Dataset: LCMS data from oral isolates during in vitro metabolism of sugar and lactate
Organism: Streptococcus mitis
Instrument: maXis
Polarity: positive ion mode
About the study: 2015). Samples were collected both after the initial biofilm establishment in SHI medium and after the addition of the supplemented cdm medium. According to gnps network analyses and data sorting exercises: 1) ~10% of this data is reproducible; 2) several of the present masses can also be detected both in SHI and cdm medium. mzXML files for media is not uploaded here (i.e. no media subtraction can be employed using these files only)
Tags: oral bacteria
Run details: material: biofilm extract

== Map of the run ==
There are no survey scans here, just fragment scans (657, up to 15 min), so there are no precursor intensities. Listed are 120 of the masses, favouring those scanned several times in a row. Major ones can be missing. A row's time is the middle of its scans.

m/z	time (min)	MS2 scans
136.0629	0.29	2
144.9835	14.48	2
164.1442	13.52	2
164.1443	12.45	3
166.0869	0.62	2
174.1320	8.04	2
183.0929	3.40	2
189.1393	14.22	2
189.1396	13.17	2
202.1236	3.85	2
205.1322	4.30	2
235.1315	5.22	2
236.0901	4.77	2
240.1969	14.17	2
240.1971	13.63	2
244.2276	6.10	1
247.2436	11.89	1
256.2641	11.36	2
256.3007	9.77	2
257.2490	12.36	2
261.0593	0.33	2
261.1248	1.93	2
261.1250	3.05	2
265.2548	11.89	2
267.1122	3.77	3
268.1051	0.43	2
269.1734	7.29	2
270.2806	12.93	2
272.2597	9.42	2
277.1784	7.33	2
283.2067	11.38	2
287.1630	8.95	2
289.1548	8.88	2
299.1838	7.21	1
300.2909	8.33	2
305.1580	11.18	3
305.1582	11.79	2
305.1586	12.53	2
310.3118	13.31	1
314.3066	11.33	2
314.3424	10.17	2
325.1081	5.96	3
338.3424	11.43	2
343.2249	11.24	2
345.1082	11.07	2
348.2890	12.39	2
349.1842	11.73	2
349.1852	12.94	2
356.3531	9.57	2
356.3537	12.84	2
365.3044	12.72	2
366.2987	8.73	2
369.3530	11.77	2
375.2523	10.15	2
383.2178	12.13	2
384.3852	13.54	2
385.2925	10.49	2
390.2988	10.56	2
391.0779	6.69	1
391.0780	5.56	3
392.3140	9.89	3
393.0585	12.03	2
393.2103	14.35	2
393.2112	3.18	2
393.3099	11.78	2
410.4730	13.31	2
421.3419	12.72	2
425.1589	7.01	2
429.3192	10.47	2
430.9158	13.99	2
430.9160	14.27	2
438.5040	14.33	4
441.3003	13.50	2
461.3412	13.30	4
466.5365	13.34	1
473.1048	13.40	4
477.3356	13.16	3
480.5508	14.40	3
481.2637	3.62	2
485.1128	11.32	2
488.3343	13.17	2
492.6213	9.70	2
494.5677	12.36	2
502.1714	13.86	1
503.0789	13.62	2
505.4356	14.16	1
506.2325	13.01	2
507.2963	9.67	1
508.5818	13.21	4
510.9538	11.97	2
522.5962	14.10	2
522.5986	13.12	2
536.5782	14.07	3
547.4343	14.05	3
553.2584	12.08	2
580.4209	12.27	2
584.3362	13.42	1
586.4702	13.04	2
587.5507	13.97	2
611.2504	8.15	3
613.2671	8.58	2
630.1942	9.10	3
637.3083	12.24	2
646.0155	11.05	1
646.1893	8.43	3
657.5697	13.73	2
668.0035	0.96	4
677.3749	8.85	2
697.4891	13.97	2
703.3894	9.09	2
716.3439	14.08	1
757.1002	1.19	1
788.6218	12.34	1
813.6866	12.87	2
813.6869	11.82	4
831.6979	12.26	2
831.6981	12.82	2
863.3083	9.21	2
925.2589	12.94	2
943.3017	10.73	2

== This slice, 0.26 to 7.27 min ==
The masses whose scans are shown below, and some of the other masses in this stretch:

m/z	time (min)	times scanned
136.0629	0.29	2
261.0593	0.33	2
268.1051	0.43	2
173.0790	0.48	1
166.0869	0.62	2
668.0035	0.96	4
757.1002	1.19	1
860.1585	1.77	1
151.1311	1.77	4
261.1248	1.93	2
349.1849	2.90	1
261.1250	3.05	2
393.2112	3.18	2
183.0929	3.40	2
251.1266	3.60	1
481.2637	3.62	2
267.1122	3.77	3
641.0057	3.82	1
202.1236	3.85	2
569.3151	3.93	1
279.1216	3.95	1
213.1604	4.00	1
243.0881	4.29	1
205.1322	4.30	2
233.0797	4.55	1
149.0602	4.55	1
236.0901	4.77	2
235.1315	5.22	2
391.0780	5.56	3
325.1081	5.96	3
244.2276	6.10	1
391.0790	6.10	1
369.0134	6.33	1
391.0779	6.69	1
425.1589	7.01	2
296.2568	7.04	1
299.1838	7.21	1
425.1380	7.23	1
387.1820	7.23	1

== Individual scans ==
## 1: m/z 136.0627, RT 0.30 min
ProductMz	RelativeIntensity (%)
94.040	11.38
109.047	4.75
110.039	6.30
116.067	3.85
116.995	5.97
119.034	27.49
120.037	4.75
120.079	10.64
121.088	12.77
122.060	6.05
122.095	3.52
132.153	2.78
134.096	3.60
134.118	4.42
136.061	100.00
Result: Composition C5H6N5+; not identified further.

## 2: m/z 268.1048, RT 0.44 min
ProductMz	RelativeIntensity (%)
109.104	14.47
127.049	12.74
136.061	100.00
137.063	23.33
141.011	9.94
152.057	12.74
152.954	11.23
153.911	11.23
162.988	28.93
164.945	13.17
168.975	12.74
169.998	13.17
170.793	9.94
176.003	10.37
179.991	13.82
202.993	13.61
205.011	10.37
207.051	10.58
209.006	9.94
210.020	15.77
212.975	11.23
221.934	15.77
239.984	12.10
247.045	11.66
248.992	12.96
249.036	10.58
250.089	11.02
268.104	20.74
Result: Composition C10H14N5O4+; not identified further. A better scan would help confirm this. Some main peaks are unassigned, so the spectrum may be mixed.

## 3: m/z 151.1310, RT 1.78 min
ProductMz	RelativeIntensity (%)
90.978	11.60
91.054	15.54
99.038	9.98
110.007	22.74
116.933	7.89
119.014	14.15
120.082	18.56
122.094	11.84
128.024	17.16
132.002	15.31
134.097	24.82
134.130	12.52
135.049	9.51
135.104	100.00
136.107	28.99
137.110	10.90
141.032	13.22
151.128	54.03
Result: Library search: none. Formula: undetermined. Small ions: 134.130 C5H16N3O+.

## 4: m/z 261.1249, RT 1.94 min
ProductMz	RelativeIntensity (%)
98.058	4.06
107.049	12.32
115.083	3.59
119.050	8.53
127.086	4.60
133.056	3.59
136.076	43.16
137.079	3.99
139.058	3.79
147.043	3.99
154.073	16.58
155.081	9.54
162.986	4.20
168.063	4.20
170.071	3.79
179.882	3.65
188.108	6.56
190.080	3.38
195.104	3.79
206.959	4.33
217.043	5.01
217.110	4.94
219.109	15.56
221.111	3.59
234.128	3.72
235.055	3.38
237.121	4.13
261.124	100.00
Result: [M+H]+ of C14H16N2O3; a weak lead is cyclo(tyrosyl-prolyl), O=C1NC(Cc2ccc(O)cc2)C(=O)N2CCCC12 or something close to it. Estimated probability 0.56. Class: Carboxylic acids and derivatives.
Fragment ions:
261.124 C14H17N2O3+ (precursor)
188.108 C12H14NO+
155.081 C7H11N2O2+
147.043 C9H7O2+
136.076 C8H10NO+
127.086 C6H11N2O+
119.050 C8H7O+
107.049 C7H7O+

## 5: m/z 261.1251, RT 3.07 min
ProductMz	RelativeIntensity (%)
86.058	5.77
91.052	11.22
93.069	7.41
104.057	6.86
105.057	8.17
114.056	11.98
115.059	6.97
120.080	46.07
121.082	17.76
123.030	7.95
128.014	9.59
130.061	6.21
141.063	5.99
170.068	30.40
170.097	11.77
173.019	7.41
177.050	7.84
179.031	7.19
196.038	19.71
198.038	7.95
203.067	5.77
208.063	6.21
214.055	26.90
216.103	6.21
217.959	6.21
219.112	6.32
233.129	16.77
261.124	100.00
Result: Ion C14H17N2O3+, likely [M+H]+ of C14H16N2O3; structure open. Estimated probability 0.83.
Fragment ions:
261.124 C14H17N2O3+ (precursor)
233.129 C13H17N2O2+
219.112 C12H15N2O2+
216.103 C13H14NO2+
170.097 C12H12N+
120.080 C8H10N+
114.056 C5H8NO2+
93.069 C7H9+
91.052 C7H7+

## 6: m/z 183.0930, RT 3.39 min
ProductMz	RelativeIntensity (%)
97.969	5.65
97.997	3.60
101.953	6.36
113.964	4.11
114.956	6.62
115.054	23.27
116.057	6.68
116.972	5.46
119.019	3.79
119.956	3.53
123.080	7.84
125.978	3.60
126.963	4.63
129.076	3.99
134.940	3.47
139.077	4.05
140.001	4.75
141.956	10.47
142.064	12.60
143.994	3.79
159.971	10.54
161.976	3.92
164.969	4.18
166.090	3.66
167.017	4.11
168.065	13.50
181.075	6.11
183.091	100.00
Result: Ion formula probably C12H11N2+.

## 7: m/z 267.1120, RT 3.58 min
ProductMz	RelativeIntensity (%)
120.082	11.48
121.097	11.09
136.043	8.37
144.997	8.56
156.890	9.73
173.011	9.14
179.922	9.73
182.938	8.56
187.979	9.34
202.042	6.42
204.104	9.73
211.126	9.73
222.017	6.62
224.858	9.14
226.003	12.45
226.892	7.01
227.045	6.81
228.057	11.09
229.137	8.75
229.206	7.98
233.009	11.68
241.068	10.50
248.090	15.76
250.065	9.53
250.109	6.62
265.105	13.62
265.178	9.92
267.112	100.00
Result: Ion formula probably C14H16N2NaO2+. This ion alone may not settle the call.

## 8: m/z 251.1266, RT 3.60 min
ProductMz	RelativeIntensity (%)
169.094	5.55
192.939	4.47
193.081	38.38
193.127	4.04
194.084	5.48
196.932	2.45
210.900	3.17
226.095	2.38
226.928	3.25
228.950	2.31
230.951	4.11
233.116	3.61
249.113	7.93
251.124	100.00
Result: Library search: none. Formula: undetermined.

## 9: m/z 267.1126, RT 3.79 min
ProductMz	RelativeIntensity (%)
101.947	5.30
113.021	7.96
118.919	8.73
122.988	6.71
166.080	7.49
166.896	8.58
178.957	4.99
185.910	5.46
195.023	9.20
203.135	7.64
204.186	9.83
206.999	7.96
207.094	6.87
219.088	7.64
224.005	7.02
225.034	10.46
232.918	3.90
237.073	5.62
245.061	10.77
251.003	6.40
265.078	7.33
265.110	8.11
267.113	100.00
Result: Ion formula probably C14H16N2NaO2+. This ion alone may not settle the call.

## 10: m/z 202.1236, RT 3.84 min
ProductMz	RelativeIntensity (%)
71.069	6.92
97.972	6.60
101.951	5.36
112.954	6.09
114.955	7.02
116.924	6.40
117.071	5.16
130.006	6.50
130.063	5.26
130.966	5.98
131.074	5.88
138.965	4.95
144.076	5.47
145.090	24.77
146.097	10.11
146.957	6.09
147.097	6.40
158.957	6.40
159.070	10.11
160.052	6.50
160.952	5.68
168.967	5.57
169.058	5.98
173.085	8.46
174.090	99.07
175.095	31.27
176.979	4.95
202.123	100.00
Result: Ion C13H16NO+, likely [M+H]+ of C13H15NO; structure open. A better scan would help confirm this. Estimated probability 0.78.
Chance of each structure for C13H15NO [M+H]+:
6-ethoxy-2,4-dimethylquinoline, CCOc1ccc2nc(C)cc(C)c2c1 23%
other 77%
Fragment ions:
202.123 C13H16NO+ (precursor)
174.090 C11H12NO+
146.097 C10H12N+
130.063 C9H8N+
117.071 C9H9+

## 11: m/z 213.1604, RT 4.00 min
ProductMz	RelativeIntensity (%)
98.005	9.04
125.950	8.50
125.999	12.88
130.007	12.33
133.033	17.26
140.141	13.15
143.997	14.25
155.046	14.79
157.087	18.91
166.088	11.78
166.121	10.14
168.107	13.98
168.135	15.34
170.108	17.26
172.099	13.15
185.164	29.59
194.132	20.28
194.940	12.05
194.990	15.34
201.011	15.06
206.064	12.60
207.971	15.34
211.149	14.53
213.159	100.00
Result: Ion formula probably C11H21N2O2+. A better scan would help confirm this. Some main peaks are unassigned, so the spectrum may be mixed.

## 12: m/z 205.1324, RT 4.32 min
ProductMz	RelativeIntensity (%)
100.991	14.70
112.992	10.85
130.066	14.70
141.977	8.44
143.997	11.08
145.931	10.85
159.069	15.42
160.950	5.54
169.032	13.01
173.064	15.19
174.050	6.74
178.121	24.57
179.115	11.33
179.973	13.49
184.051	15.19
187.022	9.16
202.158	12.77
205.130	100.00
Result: Composition C10H18N2NaO+; not identified further. A better scan would help confirm this.

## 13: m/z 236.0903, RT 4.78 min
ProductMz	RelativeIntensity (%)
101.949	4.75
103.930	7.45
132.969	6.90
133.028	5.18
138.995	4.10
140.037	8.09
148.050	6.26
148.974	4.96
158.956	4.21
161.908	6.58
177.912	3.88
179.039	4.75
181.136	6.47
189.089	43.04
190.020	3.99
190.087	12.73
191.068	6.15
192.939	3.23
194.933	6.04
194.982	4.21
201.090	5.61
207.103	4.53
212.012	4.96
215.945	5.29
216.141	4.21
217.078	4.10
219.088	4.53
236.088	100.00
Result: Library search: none. Ranked ion formulas (unconfirmed): C12H14NO4+ 0.21. Losses from the precursor: CH3NO to 191.068.

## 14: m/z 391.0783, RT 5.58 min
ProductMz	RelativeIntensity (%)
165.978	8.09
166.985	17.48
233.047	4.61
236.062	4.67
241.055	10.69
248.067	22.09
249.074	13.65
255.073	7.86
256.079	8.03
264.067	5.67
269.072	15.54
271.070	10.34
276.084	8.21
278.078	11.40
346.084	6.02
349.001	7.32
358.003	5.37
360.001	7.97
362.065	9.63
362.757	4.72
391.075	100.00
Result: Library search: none. Formula: undetermined.

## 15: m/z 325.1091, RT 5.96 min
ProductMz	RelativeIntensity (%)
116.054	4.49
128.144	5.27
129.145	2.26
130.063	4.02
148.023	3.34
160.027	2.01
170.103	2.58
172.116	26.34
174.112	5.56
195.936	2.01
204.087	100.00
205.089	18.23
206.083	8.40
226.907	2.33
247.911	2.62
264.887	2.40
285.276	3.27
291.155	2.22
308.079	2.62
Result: Ion C12H25N2O2S3+, likely [M+H]+ of C12H24N2O2S3; structure open. Estimated probability 0.87.
Chance of each structure for C12H24N2O2S3 [M+H]+:
CCCCN(CCCC)C(=S)SSCC(N)C(=O)O (in silico) 21%
other 79%
Fragment ions:
204.087 C9H18NS2+
172.116 C9H18NS+
130.063 C9H8N+
128.144 C8H18N+
116.054 C5H10NS+

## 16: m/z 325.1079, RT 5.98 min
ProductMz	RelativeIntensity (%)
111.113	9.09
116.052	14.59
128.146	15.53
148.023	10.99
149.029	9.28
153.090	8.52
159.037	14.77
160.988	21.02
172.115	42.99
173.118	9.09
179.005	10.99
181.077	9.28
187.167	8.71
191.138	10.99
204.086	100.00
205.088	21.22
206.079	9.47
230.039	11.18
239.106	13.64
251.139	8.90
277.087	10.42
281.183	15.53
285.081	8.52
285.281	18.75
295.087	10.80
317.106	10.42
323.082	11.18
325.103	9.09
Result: Ion C12H25N2O2S3+, likely [M+H]+ of C12H24N2O2S3; structure open. A better scan would help confirm this. Estimated probability 0.83.
Chance of each structure for C12H24N2O2S3 [M+H]+:
CCCCN(CCCC)C(=S)SSCC(N)C(=O)O (in silico) 17%
other 83%
Fragment ions:
325.103 C12H25N2O2S3+ (precursor)
277.087 C11H21N2S3+
204.086 C9H18NS2+
181.077 C9H13N2S+
172.115 C9H18NS+
153.090 C9H13O2+
116.052 C5H10NS+

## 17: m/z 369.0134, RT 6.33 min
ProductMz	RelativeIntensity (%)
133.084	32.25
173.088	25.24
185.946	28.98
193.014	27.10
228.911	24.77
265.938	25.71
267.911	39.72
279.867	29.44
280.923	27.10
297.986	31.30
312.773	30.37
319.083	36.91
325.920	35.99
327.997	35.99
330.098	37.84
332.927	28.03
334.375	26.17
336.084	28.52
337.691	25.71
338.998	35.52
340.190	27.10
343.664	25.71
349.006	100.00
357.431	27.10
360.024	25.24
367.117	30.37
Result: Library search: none. Formula: undetermined. Losses from the precursor: HF to 349.006, CH2O to 338.998.

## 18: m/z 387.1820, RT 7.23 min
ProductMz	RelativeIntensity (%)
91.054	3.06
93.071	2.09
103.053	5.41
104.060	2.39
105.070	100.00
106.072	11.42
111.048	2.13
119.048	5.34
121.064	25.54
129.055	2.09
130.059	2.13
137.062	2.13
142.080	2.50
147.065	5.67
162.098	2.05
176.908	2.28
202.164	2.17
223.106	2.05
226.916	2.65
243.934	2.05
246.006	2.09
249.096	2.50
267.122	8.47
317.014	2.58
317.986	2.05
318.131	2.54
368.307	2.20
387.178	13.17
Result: Ion C22H27O6+, likely [M+H]+ of C22H26O6; structure open. Estimated probability 0.88.
Chance of each structure for C22H26O6 [M+H]+:
Cc1ccc(C2OC3COC(c4ccc(C)cc4)OC3C(C(O)CO)O2)cc1 51%
Cc1ccc(C2OCC(C3OC(c4ccc(C)cc4)OC3C(O)CO)O2)cc1 5%
Cc1ccc(C2OCC(C(O)C(O)C3COC(c4ccc(C)cc4)O3)O2)cc1 4%
other 40%
Fragment ions:
387.178 C22H27O6+ (precursor)
267.122 C14H19O5+
147.065 C6H11O4+
121.064 C8H9O+
119.048 C8H7O+
105.070 C8H9+
103.053 C8H7+

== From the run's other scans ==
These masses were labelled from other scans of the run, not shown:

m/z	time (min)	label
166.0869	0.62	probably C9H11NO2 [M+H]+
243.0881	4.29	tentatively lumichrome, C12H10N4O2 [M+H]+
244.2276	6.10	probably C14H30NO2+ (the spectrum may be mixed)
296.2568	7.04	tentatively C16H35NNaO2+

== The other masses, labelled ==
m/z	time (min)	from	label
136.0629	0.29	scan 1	probably C5H6N5+
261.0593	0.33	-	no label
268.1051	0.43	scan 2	probably C10H14N5O4+ (the spectrum may be mixed)
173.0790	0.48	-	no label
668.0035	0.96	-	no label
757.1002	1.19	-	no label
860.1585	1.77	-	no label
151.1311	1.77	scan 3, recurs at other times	no label (perhaps background, or a peak's tail)
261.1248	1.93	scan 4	tentatively cyclo(tyrosyl-prolyl) or an isomer, C14H16N2O3 [M+H]+
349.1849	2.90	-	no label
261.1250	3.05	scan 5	probably C14H16N2O3 [M+H]+
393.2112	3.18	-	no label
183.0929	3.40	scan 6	tentatively C12H11N2+
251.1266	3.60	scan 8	no label
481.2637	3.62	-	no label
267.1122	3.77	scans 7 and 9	tentatively C14H16N2NaO2+
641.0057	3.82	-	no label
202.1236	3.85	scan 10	probably C13H15NO [M+H]+
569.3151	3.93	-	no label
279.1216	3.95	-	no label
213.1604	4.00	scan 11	tentatively C11H21N2O2+ (the spectrum may be mixed)
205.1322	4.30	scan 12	probably C10H18N2NaO+
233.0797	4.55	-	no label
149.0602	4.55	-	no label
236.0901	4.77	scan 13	no label
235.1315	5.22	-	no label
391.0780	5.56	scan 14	no label
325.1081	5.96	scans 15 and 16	probably C12H24N2O2S3 [M+H]+
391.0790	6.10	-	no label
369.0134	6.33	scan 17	no label
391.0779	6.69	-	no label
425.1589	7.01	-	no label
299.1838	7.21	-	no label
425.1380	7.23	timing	probably [M+K]+ of the molecule that gives 387.1820 (C22H26O6)
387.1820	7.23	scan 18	probably C22H26O6 [M+H]+

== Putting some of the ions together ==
- At 7.23 min, 2 masses probably come from one molecule, C22H26O6: 387.1820 [M+H]+ and 425.1380 [M+K]+.